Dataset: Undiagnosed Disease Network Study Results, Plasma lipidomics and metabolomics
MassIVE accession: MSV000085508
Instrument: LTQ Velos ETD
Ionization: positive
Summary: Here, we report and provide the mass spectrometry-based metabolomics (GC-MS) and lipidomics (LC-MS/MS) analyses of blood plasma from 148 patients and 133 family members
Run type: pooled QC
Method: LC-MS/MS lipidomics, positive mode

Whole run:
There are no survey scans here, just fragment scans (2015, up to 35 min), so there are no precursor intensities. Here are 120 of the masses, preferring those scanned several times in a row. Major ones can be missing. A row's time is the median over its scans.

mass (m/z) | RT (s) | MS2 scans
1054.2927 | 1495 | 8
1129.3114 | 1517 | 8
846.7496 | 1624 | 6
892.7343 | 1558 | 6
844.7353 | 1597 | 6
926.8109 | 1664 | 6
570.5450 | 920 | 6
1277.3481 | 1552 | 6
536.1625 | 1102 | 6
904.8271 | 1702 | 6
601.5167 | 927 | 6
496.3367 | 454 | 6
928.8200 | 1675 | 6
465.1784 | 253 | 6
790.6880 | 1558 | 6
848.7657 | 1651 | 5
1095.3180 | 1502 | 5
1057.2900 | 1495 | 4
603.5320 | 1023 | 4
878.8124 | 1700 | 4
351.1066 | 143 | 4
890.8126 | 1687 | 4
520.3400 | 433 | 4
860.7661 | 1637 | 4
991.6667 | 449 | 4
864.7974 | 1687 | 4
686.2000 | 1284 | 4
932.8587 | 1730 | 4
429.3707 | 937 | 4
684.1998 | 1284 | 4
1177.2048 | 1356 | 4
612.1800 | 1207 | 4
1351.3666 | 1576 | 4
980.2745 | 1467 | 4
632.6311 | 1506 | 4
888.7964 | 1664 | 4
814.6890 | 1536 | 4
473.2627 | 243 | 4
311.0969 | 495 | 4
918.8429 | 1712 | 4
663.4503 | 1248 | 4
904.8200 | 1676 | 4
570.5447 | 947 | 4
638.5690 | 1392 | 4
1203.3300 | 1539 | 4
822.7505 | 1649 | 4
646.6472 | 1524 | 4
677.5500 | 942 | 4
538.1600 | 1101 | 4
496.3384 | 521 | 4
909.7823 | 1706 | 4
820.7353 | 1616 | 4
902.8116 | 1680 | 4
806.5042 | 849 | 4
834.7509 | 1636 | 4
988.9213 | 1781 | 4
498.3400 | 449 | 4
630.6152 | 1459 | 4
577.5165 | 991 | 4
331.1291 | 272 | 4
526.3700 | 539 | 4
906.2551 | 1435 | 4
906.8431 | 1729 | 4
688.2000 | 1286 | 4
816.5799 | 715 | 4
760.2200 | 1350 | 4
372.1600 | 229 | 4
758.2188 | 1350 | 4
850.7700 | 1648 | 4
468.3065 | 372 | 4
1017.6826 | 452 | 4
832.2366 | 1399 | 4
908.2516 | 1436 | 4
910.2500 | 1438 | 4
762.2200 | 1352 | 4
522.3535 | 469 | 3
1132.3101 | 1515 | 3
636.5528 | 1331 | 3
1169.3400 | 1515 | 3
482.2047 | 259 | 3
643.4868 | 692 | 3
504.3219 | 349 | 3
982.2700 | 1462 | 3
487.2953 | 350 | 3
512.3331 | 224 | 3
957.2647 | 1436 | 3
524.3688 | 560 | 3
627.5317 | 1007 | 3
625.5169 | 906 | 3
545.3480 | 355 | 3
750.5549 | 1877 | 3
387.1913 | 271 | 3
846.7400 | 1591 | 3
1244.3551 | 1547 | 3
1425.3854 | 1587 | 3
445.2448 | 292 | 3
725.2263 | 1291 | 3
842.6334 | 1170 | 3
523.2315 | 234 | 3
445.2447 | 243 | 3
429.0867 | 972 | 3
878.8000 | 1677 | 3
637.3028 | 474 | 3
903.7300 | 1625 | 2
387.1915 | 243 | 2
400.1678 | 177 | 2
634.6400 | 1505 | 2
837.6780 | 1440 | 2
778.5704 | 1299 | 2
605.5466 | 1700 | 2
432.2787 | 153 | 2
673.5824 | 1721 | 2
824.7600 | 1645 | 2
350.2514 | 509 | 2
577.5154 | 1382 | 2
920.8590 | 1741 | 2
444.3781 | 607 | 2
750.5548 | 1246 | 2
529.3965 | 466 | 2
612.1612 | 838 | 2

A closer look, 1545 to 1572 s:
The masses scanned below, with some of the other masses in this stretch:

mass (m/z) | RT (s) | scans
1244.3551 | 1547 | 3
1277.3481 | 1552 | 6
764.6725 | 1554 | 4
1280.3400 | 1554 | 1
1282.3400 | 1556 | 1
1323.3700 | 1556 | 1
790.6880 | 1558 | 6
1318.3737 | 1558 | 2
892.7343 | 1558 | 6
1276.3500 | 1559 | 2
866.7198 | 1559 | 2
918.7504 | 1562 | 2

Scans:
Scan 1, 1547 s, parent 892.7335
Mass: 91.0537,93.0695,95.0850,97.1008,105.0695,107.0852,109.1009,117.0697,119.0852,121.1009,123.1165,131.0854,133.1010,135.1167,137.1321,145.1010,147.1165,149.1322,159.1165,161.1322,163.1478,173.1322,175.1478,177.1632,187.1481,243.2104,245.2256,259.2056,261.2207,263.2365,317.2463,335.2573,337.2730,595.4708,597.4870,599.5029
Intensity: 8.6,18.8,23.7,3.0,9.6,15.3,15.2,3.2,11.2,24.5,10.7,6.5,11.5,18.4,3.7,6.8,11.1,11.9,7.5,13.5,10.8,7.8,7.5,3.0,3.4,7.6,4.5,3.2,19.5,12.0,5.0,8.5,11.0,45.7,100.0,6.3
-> triacylglycerol; TG 54:8; C57H94O6; [M+NH4]+.
Fragment ions:
  599.5029: C39H67O4+
  597.4870: C39H65O4+
  595.4708: C39H63O4+
  337.2730: C21H37O3+
  335.2573: C21H35O3+
  317.2463: C21H33O2+
  263.2365: C18H31O+
  261.2207: C18H29O+
  245.2256: C18H29+
  243.2104: C18H27+
  175.1478: C13H19+
  173.1322: C13H17+
  163.1478: C12H19+
  161.1322: C12H17+
  159.1165: C12H15+
  149.1322: C11H17+
  147.1165: C11H15+
  145.1010: C11H13+
  135.1167: C10H15+
  133.1010: C10H13+
  131.0854: C10H11+
  123.1165: C9H15+
  121.1009: C9H13+
  119.0852: C9H11+
  109.1009: C8H13+
  107.0852: C8H11+
  105.0695: C8H9+
  95.0850: C7H11+
  93.0695: C7H9+
  91.0537: C7H7+

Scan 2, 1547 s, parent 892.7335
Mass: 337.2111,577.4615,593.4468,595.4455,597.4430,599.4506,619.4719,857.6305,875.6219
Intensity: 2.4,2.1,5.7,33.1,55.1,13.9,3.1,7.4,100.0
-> Tentative composition C57H98NO6+. Much of the strong signal is not assigned to this ion.

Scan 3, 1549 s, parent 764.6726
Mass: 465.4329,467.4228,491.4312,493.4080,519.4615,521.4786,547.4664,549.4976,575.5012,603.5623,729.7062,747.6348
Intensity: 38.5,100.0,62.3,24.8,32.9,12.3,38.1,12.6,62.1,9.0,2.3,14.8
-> The ion is C47H90NO6+.

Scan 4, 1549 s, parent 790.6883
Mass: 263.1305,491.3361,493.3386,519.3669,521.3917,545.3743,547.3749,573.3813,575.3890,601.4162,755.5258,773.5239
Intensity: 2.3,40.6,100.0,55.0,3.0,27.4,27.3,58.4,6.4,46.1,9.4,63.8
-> Tentative composition C49H92NO6+. A better scan would help confirm this. Much of the strong signal is not assigned to this ion.

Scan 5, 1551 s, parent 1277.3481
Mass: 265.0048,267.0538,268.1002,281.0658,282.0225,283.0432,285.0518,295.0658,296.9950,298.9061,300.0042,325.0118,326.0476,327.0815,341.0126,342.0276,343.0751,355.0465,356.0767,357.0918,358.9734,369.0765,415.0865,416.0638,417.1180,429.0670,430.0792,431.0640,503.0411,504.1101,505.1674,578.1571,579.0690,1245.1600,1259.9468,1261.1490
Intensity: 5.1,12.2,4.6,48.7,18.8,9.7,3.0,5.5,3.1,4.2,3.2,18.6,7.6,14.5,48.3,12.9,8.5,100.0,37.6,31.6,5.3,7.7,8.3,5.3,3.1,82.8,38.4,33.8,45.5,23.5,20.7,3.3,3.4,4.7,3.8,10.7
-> Likely siloxane background ion. A better scan would help confirm this.

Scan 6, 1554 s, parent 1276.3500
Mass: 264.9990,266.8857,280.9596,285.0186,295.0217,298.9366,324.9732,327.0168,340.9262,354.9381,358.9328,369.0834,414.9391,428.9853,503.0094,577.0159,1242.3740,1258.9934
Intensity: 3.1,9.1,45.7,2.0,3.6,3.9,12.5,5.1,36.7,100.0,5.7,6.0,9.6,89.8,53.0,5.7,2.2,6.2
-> Likely siloxane background ion. A better scan would help confirm this.

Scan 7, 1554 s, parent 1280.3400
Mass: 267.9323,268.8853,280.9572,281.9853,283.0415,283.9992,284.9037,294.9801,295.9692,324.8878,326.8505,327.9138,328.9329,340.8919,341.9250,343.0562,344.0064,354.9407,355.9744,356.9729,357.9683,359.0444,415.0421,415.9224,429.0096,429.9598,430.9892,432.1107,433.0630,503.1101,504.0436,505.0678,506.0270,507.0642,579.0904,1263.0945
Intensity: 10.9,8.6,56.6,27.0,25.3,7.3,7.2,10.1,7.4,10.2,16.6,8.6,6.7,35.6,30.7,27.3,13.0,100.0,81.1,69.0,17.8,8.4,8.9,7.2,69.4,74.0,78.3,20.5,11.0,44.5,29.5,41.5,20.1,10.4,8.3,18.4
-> Likely siloxane background ion. A better scan would help confirm this.

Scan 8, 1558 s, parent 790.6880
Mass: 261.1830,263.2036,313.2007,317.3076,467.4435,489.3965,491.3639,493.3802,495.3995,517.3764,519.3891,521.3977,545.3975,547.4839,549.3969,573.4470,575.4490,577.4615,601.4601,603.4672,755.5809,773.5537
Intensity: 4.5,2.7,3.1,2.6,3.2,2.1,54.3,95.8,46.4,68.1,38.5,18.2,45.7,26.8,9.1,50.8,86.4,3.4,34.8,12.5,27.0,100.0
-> Tentative composition C49H92NO6+. Much of the strong signal is not assigned to this ion.

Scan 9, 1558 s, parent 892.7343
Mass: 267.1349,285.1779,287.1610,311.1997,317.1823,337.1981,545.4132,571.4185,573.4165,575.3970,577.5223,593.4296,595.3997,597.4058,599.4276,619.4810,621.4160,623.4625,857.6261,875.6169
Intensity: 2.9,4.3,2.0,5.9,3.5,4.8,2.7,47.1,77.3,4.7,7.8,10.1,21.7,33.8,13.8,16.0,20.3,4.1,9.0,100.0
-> Tentative composition C57H98NO6+.

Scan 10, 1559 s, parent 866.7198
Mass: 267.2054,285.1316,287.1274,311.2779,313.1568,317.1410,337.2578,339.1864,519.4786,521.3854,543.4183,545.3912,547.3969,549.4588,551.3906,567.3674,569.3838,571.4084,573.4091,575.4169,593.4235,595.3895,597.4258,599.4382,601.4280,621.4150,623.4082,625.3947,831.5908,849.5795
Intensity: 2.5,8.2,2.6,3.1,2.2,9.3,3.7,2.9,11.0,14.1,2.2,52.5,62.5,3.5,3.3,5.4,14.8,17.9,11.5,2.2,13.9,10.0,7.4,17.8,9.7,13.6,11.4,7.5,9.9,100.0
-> Tentative composition C55H96NO6+. Much of the strong signal is not assigned to this ion.

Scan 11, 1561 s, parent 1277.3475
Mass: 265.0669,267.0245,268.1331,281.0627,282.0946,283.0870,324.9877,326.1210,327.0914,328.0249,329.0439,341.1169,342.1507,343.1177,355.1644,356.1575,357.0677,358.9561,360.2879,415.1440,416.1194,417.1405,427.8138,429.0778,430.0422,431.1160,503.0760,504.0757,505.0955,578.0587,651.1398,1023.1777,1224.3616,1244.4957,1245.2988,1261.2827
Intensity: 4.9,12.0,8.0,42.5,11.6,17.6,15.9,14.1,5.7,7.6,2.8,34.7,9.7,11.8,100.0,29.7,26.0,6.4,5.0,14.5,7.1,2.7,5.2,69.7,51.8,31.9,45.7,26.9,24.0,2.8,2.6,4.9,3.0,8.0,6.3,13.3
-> Likely siloxane background ion. A better scan would help confirm this.

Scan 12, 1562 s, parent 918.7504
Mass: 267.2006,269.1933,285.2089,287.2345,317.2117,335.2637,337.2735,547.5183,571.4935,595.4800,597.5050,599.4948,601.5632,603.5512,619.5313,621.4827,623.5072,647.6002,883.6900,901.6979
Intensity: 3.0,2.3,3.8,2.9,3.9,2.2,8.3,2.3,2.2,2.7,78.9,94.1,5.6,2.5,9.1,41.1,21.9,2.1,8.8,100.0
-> Tentative composition C59H100NO6+.

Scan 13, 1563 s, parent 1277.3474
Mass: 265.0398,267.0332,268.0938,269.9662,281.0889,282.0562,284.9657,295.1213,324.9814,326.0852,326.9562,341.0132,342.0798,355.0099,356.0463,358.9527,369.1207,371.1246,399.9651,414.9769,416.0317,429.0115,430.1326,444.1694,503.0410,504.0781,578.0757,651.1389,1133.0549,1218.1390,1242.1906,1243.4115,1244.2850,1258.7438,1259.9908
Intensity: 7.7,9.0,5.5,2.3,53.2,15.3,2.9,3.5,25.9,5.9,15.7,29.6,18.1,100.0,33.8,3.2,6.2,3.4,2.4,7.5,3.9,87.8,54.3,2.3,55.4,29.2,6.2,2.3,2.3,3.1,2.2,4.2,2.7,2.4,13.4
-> Likely siloxane background ion. A better scan would help confirm this.

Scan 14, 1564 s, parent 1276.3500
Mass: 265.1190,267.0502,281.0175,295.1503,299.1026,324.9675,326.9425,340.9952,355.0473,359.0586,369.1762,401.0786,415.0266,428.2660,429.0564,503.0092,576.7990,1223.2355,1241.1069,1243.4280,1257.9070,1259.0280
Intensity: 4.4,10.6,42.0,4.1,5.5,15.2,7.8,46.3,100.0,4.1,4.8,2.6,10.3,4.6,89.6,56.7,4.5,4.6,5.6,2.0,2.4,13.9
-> Likely siloxane background ion. A better scan would help confirm this.

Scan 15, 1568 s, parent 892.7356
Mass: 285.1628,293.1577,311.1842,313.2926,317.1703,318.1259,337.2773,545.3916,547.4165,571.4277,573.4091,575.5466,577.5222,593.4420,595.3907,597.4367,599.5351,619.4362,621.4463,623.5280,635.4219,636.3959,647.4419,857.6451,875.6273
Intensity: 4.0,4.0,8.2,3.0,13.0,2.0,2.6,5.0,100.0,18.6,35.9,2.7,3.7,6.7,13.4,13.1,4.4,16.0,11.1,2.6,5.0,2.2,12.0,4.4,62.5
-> Tentative composition C57H98NO6+.

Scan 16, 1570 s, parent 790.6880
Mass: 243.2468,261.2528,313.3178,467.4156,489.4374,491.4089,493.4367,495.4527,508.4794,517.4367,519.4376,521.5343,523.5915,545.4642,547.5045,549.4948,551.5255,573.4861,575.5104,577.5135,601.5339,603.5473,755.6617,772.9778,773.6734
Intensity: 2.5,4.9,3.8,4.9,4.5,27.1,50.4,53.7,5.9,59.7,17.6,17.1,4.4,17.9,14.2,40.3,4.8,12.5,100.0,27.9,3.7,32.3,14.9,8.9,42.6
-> The ion is C49H92NO6+.

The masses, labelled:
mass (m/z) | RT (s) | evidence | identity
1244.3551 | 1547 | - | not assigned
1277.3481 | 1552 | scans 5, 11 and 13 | probably a siloxane background ion
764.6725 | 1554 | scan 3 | probably C47H90NO6+
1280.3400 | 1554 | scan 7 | probably a siloxane background ion
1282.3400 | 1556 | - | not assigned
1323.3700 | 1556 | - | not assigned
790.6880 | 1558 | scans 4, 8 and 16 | tentatively C49H92NO6+ (the spectrum may be mixed)
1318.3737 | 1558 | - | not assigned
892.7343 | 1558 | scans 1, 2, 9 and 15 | TG 54:8, C57H94O6 [M+NH4]+
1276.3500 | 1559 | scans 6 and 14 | probably a siloxane background ion
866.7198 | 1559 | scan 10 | tentatively C55H96NO6+ (the spectrum may be mixed)
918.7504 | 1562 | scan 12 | tentatively C59H100NO6+